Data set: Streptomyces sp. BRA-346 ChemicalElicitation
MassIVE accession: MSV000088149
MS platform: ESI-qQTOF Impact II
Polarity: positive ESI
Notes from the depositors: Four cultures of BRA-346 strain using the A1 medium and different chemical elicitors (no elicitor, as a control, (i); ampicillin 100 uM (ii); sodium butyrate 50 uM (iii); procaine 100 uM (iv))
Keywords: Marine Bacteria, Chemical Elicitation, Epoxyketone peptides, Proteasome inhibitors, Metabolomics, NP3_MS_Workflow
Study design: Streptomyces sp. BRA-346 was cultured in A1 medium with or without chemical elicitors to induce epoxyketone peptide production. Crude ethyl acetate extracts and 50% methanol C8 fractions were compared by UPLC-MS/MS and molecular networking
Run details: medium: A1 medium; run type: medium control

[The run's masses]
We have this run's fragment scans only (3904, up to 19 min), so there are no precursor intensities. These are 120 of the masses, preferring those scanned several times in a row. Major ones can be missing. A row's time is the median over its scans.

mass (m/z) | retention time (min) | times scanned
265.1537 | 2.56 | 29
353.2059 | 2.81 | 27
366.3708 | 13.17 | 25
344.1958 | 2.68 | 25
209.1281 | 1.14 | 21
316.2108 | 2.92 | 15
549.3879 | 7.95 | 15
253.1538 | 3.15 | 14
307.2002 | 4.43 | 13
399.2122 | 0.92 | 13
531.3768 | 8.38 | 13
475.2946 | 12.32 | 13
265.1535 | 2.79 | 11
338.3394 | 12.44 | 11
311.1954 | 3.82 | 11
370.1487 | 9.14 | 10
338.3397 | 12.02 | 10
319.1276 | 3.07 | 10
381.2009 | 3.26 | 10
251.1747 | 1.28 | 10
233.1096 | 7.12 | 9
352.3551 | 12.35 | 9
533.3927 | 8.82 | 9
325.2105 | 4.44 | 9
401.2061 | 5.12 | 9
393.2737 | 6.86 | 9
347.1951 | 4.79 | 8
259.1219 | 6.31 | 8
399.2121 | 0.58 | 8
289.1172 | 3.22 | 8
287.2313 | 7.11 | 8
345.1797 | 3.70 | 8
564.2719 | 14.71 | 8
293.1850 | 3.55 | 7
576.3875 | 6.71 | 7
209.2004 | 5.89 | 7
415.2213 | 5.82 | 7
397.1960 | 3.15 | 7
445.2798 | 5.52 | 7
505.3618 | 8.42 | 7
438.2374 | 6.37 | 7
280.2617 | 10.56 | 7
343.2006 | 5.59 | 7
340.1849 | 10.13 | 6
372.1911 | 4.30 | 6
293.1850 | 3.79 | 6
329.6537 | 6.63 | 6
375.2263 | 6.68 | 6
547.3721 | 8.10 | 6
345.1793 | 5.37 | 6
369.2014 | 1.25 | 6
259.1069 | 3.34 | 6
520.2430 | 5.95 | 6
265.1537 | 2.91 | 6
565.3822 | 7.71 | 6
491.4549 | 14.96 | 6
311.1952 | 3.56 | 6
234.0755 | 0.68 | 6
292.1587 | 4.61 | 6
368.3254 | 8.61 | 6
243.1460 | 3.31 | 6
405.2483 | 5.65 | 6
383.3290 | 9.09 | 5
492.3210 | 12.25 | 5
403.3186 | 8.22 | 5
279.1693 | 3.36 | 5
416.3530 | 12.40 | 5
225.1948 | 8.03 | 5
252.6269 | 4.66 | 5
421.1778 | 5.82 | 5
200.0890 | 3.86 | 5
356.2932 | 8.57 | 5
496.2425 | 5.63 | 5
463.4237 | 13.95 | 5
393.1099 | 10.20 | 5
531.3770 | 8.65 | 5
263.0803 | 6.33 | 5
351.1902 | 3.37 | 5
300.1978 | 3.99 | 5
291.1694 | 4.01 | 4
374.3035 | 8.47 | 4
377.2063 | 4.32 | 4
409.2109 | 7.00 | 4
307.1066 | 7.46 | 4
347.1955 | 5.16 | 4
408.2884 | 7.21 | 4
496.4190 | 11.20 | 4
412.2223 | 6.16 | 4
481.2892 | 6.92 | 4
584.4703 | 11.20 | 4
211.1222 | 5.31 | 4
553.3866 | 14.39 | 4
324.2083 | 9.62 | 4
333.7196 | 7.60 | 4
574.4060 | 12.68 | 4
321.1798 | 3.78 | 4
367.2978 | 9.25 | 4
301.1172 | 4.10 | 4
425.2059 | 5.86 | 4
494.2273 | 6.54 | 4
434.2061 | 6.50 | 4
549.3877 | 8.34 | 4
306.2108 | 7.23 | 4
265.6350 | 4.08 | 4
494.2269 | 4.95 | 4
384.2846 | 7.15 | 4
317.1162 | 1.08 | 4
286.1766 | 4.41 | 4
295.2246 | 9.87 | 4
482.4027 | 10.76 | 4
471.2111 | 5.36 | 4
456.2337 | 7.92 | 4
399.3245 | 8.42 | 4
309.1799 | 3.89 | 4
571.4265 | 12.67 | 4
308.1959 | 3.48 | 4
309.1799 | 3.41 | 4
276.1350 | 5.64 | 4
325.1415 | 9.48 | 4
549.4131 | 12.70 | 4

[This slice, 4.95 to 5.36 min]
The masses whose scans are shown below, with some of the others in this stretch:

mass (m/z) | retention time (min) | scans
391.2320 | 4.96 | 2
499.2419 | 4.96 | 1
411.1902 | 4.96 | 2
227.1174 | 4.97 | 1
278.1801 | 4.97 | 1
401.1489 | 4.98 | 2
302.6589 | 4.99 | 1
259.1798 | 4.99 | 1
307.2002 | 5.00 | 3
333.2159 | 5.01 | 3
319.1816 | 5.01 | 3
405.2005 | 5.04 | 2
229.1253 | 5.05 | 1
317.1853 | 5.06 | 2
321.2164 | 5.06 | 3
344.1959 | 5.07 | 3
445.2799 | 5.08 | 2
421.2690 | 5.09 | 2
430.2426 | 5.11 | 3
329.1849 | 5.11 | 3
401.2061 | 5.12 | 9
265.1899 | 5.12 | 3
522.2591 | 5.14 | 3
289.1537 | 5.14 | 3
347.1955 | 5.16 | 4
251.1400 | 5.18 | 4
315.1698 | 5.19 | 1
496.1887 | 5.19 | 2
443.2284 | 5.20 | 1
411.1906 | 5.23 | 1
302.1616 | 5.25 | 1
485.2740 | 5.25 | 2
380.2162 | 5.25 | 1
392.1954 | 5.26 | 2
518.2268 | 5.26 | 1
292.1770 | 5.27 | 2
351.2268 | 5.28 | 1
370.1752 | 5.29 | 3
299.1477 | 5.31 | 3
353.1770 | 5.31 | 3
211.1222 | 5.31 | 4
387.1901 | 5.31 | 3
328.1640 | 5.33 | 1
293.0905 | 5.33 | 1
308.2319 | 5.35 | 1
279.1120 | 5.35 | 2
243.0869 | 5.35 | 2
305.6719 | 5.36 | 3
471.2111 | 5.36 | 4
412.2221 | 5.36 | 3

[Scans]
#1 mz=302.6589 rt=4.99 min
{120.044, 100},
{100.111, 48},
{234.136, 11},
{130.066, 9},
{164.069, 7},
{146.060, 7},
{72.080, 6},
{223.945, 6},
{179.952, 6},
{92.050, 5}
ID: By mass alone: 100.111 C6H14N+, 92.050 C6H6N+, 72.080 C4H10N+. Formula: undetermined. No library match.

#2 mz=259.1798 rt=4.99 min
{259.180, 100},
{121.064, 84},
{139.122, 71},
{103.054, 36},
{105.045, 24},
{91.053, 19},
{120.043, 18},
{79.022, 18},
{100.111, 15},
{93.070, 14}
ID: By mass alone: 139.122 C8H15N2+, 103.054 C8H7+, 100.111 C6H14N+, 93.070 C7H9+. Candidate ion formulas, none certain: C16H23N2O+, score 0.42. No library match.

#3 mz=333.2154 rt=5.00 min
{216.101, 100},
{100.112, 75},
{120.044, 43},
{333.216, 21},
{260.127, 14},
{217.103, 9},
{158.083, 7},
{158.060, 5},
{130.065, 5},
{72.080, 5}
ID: Ion C19H29N2O3+, likely [M+H]+ of C19H28N2O3; structure open. (p = 0.99). Class: Benzene and substituted derivatives.
Possible structures for C19H28N2O3 [M+H]+ (probability): 13% 2-(diethylamino)ethyl 4-(cyclopentanecarbonylamino)benzoate, CCN(CC)CCOC(=O)c1ccc(NC(=O)C2CCCC2)cc1; 87% other
Fragment ions: 333.216: precursor; 260.127: C15H18NO3+ loss of C4H11N; 216.101: C13H14NO2+; 158.060: C10H8NO+; 130.065: C9H8N+; 100.112: C6H14N+; 72.080: C4H10N+

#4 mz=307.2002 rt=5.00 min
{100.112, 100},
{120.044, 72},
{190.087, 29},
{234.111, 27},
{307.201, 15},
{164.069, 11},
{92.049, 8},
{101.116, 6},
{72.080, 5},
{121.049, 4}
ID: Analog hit: Procaine | CCN(CC)CCOC(=O)c1ccc(N)cc1 | [M+H]+ | delta +70.0419 | +C4H6O. Formula C17H26N2O3, [M+H]+. The scaffold is a hypothesis.
Fragment ions: 307.201: precursor; 234.111: C13H16NO3+ loss of C4H11N; 190.087: C11H12NO2+; 164.069: C9H10NO2+; 100.112: C6H14N+; 92.049: C6H6N+

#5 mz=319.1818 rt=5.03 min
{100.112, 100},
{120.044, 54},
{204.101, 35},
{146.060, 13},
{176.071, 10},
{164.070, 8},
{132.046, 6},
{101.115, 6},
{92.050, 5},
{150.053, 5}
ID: Tentative composition C18H25N2O3+. The selected precursor is its M+2 isotope peak. (p = 0.54)

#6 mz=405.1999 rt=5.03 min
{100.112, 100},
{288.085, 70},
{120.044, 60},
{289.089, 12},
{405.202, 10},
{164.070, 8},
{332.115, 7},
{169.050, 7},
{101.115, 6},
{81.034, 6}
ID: Tentative composition C21H29N2O6+. (p = 0.51).
Fragment ions: 405.202: precursor; 288.085: C15H14NO5+; 164.070: C9H10NO2+; 100.112: C6H14N+

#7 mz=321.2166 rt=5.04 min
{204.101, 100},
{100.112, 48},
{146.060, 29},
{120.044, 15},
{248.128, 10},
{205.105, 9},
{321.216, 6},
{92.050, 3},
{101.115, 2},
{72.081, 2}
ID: Ion C18H29N2O3+, likely [M+H]+ of C18H28N2O3; structure open. (p = 0.99).
Possible structures for C18H28N2O3 [M+H]+ (probability): 18% CCN(CC)CCOC(=O)c1ccc(NC2CCOCC2)cc1 (in silico); 82% other
Fragment ions: 321.216: precursor; 248.128: C14H18NO3+ loss of C4H11N; 204.101: C12H14NO2+; 146.060: C9H8NO+; 100.112: C6H14N+

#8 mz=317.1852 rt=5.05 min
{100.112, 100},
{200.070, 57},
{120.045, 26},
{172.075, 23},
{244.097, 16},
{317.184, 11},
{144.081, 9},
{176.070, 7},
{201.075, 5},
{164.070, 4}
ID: Ion C18H25N2O3+, likely [M+H]+ of C18H24N2O3; structure open. (p = 0.97). Class: Benzene and substituted derivatives.
Possible structures for C18H24N2O3 [M+H]+ (probability): 14% CCN(CC)CCOC(=O)c1ccc(NCc2ccco2)cc1 (in silico); 86% other
Fragment ions: 317.184: precursor; 244.097: C14H14NO3+ loss of C4H11N; 200.070: C12H10NO2+; 176.070: C10H10NO2+; 172.075: C11H10NO+; 164.070: C9H10NO2+; 144.081: C10H10N+; 100.112: C6H14N+

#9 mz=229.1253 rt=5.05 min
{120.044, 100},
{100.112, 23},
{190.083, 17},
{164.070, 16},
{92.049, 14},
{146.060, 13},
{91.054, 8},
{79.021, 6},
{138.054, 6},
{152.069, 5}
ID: Formula: undetermined. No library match.

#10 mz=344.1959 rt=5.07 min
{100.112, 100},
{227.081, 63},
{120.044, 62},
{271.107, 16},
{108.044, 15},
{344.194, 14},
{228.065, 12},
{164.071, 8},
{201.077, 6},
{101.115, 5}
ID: Ion C19H26N3O3+, likely [M+H]+ of C19H25N3O3; structure open. (p = 0.95). Class: Benzene and substituted derivatives.
Fragment ions: 344.194: precursor; 271.107: C15H15N2O3+ loss of C4H11N; 228.065: C13H10NO3+; 227.081: C13H11N2O2+; 164.071: C9H10NO2+; 108.044: C6H6NO+; 100.112: C6H14N+

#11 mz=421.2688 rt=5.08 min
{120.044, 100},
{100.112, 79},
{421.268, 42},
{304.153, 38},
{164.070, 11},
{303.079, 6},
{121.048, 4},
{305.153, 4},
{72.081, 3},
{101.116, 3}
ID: By mass alone: 100.112 C6H14N+. Candidate ion formulas, none certain: C23H37N2O5+, score 0.16. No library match.

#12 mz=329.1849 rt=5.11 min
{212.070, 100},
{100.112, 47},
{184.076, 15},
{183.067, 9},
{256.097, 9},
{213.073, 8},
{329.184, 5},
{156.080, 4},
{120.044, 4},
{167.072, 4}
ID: Ion C19H25N2O3+, likely [M+H]+ of C19H24N2O3; structure open. (p = 1.00).
Fragment ions: 329.184: precursor; 256.097: C15H14NO3+ loss of C4H11N; 212.070: C13H10NO2+; 184.076: C12H10NO+; 156.080: C11H10N+; 100.112: C6H14N+

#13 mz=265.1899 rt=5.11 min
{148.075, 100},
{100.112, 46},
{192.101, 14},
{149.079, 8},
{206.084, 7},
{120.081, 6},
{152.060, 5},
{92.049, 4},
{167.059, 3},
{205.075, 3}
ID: Ion formula C15H25N2O2+; adduct and structure open. (p = 1.00). Class: Benzene and substituted derivatives.
Fragment ions: 192.101: C11H14NO2+ loss of C4H11N; 148.075: C9H10NO+; 120.081: C8H10N+; 100.112: C6H14N+; 92.049: C6H6N+

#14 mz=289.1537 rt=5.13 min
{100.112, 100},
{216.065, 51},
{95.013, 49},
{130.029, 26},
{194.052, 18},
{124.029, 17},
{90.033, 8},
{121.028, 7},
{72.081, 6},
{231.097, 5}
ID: Candidate ion formulas, none certain: C16H21N2O3+, score 0.61. If right, neutral C16H20N2O3, [M+H]+. Assuming C16H21N2O3+: fragment formulas: 216.065 C12H10NO3+, 121.028 C7H5O2+, 100.112 C6H14N+, 95.013 C5H3O2+, 90.033 C6H4N+, 72.081 C4H10N+. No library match.

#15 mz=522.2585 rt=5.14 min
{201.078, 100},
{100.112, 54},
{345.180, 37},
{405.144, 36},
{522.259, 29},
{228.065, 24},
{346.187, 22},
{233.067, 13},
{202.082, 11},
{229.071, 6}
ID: By mass alone: 100.112 C6H14N+. Candidate ion formulas, none certain: C27H41NO7P+, score 0.22. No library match.

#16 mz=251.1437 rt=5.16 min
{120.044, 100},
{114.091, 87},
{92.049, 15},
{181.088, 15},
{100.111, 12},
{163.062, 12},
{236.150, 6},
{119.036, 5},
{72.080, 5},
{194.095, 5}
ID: By mass alone: 100.111 C6H14N+. Formula: undetermined. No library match.

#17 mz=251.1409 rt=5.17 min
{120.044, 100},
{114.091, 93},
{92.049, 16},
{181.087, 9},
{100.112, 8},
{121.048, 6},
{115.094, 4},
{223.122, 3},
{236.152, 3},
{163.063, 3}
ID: By mass alone: 100.112 C6H14N+. Candidate ion formulas, none certain: C10H23N2O3S+, score 0.24. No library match.

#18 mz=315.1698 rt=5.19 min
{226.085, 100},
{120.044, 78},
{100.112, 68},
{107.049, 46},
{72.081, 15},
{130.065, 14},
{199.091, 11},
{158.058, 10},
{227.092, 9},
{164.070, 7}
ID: By mass alone: 130.065 C9H8N+, 100.112 C6H14N+, 72.081 C4H10N+. Candidate ion formulas, none certain: C18H23N2O3+, score 0.48. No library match.

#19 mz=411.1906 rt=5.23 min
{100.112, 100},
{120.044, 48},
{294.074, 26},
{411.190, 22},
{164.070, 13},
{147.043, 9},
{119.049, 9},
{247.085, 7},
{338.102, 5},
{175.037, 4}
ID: [M+H]+ of C23H26N2O5; a weak lead is CCN(CC)CCOC(=O)c1ccc(NC(=O)C2Cc3ccccc3OC2=O)cc1 or something close to it. (p = 0.51). Class: Benzene and substituted derivatives.
Possible structures for C23H26N2O5 [M+H]+ (probability): 41% CCN(CC)CCOC(=O)c1ccc(NC(=O)C2Cc3ccccc3OC2=O)cc1; 6% CCN(CC)CCOC(=O)c1ccc(NC(=O)C=Cc2ccc3c(c2)OCO3)cc1; 53% other
Fragment ions: 411.190: precursor; 338.102: C19H16NO5+ loss of C4H11N; 294.074: C17H12NO4+; 247.085: C16H11N2O+; 175.037: C10H7O3+; 164.070: C9H10NO2+; 147.043: C9H7O2+; 119.049: C8H7O+; 100.112: C6H14N+

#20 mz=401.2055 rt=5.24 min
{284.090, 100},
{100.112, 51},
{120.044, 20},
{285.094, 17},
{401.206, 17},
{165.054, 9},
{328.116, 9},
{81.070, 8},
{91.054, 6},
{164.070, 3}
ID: Ion C22H29N2O5+, likely [M+H]+ of C22H28N2O5; structure open. (p = 0.97). Class: Benzene and substituted derivatives.
Fragment ions: 401.206: precursor; 328.116: C18H18NO5+ loss of C4H11N; 284.090: C16H14NO4+; 165.054: C9H9O3+; 100.112: C6H14N+; 91.054: C7H7+; 81.070: C6H9+

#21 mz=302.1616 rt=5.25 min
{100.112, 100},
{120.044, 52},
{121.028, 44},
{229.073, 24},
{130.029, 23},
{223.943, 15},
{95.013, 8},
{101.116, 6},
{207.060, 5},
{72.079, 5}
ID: By mass alone: 100.112 C6H14N+, 95.013 C5H3O2+. Formula: undetermined. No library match.

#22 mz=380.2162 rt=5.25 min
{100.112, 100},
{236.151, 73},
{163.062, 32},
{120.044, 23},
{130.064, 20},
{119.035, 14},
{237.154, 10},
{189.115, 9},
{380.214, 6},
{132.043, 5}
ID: By mass alone: 130.064 C9H8N+, 100.112 C6H14N+. Often a marker: 130.064 (indole methylene); isomers are possible. Candidate ion formulas, none certain: C19H30N3O5+, score 0.15. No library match.

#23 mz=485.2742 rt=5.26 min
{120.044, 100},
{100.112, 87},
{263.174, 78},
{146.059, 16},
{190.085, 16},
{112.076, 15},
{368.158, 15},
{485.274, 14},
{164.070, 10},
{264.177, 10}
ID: By mass alone: 112.076 C6H10NO+, 100.112 C6H14N+. Formula: undetermined. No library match.

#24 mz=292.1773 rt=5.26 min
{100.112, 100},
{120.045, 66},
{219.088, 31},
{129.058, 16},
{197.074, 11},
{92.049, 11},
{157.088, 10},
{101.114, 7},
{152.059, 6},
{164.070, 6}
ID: By mass alone: 100.112 C6H14N+, 92.049 C6H6N+. Formula: undetermined. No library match.

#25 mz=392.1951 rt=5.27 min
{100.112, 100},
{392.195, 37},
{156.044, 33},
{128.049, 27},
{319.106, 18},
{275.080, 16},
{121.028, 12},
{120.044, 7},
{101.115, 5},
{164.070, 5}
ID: [M+H]+ of C23H25N3O3; a weak lead is 2-(diethylamino)ethyl 4-(quinoline-2-carbonylamino)benzoate, CCN(CC)CCOC(=O)c1ccc(NC(=O)c2ccc3ccccc3n2)cc1 or something close to it. (p = 0.50). Class: Benzene and substituted derivatives.
Possible structures for C23H25N3O3 [M+H]+ (probability): 10% 2-(diethylamino)ethyl 4-(quinoline-2-carbonylamino)benzoate, CCN(CC)CCOC(=O)c1ccc(NC(=O)c2ccc3ccccc3n2)cc1; 90% other
Fragment ions: 392.195: precursor; 319.106: C19H15N2O3+ loss of C4H11N; 275.080: C17H11N2O2+; 164.070: C9H10NO2+; 156.044: C10H6NO+; 128.049: C9H6N+; 121.028: C7H5O2+; 100.112: C6H14N+

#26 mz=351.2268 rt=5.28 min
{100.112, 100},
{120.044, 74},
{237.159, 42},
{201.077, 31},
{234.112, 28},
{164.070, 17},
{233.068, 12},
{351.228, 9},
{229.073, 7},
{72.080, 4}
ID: Tentative composition C19H31N2O4+. (p = 0.59).
Possible structures (probability): 19% CCN(CC)CCOCCOCCOCCOC(=O)c1ccc(N)cc1 as [M+H-H2O]+; 3% CCCCOc1cc(NC(C)=O)ccc1C(=O)OCCN(CC)CC as [M+H]+ (in silico); 78% other
Fragment ions: 351.228: precursor; 237.159: C13H21N2O2+; 234.112: C13H16NO3+; 164.070: C9H10NO2+; 100.112: C6H14N+

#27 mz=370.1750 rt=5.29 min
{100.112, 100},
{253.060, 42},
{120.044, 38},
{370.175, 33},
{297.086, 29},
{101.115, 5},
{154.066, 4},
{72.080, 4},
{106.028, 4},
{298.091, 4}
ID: Tentative composition C20H24N3O4+. (p = 0.65).
Fragment ions: 370.175: precursor; 297.086: C16H13N2O4+ loss of C4H11N; 253.060: C14H9N2O3+; 100.112: C6H14N+

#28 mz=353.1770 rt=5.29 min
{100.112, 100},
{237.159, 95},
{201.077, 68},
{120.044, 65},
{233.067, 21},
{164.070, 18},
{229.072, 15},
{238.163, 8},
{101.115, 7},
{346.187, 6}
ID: By mass alone: 100.112 C6H14N+. Formula: undetermined. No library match.

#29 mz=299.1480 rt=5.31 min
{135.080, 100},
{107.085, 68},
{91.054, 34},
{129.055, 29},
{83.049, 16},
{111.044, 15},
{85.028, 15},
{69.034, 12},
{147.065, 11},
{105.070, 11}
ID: Ion C15H23O6+, likely [M+H]+ of C15H22O6; structure open. (p = 0.96).
Possible structures for C15H22O6 [M+H]+ (probability): 17% Cc1ccc(C2OCC(O)C(C(O)C(O)CO)O2)cc1C; 8% Cc1ccc(C2OC(CO)C(O)C(C(O)CO)O2)cc1C; 6% Cc1ccc(C2OCC(O)C(C(O)C(O)CO)O2)c(C)c1; 69% other
Fragment ions: 147.065: C6H11O4+; 135.080: C9H11O+; 129.055: C6H9O3+; 111.044: C6H7O2+; 107.085: C8H11+; 105.070: C8H9+; 91.054: C7H7+; 85.028: C4H5O2+; 83.049: C5H7O+; 69.034: C4H5O+

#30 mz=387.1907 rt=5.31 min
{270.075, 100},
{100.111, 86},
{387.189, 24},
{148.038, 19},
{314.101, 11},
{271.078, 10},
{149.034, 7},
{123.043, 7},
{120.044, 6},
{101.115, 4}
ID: Ion C21H27N2O5+, likely [M+H]+ of C21H26N2O5; structure open. (p = 1.00). Class: Benzene and substituted derivatives.
Fragment ions: 387.189: precursor; 314.101: C17H16NO5+ loss of C4H11N; 270.075: C15H12NO4+; 149.034: C7H5N2O2+; 148.038: C8H6NO2+; 123.043: C7H7O2+; 100.111: C6H14N+

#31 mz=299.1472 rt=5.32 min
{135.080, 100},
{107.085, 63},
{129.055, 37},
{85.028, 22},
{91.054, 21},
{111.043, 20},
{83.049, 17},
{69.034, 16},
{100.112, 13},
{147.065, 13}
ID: Ion C15H23O6+, likely [M+H]+ of C15H22O6; structure open. (p = 0.95).
Possible structures for C15H22O6 [M+H]+ (probability): 17% Cc1ccc(C2OCC(O)C(C(O)C(O)CO)O2)cc1C; 8% Cc1ccc(C2OC(CO)C(O)C(C(O)CO)O2)cc1C; 6% Cc1ccc(C2OCC(O)C(C(O)C(O)CO)O2)c(C)c1; 69% other
Fragment ions: 147.065: C6H11O4+; 135.080: C9H11O+; 129.055: C6H9O3+; 111.043: C6H7O2+; 107.085: C8H11+; 91.054: C7H7+; 85.028: C4H5O2+; 83.049: C5H7O+; 69.034: C4H5O+

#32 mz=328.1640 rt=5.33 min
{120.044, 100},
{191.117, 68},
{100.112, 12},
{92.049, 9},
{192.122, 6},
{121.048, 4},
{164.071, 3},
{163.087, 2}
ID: Candidate ion formulas, none certain: C18H22N3O3+, score 0.89. If right, neutral C18H21N3O3, [M+H]+. Assuming C18H22N3O3+: assigned product ions: 191.117 C11H15N2O+, 100.112 C6H14N+, 92.049 C6H6N+. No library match.

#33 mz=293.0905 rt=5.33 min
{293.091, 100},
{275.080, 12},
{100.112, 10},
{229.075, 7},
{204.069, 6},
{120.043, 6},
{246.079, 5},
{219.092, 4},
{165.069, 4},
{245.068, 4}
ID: Ion C17H13N2O3+, likely [M+H]+ of C17H12N2O3; structure open. (p = 0.89).
Fragment ions: 293.091: precursor; 275.080: C17H11N2O2+ loss of H2O; 245.068: C16H9N2O+ loss of CH4O2; 229.075: C16H9N2+ loss of CH2O2 + H2O; 219.092: C15H11N2+ loss of C2H2O3; 165.069: C13H9+

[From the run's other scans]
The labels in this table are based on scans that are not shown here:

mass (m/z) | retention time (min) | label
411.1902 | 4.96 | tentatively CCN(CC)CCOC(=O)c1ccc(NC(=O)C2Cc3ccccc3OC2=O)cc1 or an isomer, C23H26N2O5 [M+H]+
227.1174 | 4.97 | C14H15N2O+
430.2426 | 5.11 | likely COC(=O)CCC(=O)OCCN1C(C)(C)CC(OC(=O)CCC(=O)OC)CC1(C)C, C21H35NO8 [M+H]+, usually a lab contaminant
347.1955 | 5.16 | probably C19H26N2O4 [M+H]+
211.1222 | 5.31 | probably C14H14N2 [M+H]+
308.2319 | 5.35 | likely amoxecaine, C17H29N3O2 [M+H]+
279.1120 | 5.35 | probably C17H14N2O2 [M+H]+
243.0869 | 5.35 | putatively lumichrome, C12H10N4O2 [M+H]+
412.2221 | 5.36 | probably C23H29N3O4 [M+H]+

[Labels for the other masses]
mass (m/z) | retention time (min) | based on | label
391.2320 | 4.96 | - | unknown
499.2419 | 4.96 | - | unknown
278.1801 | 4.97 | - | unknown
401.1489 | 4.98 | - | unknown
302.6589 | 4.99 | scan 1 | unknown
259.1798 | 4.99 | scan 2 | unknown
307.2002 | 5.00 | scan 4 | probably C17H26N2O3 [M+H]+
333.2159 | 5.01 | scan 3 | probably C19H28N2O3 [M+H]+
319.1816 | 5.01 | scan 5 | perhaps an isotope peak of C18H25N2O3+
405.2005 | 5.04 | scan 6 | tentatively C21H29N2O6+
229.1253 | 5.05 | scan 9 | unknown
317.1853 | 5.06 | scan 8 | probably C18H24N2O3 [M+H]+
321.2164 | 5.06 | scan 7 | probably C18H28N2O3 [M+H]+
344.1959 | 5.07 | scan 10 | probably C19H25N3O3 [M+H]+
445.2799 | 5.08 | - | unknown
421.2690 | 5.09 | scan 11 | unknown
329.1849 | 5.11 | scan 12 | probably C19H24N2O3 [M+H]+
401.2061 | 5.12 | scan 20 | probably C22H28N2O5 [M+H]+
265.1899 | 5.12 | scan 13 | C15H25N2O2+
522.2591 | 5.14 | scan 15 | unknown
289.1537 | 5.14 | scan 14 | unknown
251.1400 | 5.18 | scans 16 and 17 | unknown
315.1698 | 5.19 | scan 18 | unknown
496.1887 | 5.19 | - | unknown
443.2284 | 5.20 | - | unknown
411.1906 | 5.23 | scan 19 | tentatively CCN(CC)CCOC(=O)c1ccc(NC(=O)C2Cc3ccccc3OC2=O)cc1 or an isomer, C23H26N2O5 [M+H]+
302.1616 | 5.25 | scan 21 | unknown
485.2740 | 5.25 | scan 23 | unknown
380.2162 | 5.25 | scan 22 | unknown
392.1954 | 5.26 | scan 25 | tentatively 2-(diethylamino)ethyl 4-(quinoline-2-carbonylamino)benzoate or an isomer, C23H25N3O3 [M+H]+
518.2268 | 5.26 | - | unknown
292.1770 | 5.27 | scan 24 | unknown
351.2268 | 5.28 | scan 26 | tentatively C19H31N2O4+
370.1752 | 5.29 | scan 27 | tentatively C20H24N3O4+
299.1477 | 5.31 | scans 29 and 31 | probably C15H22O6 [M+H]+
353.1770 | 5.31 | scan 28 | unknown
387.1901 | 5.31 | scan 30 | probably C21H26N2O5 [M+H]+
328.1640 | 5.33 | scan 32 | unknown
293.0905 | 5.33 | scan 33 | probably C17H12N2O3 [M+H]+
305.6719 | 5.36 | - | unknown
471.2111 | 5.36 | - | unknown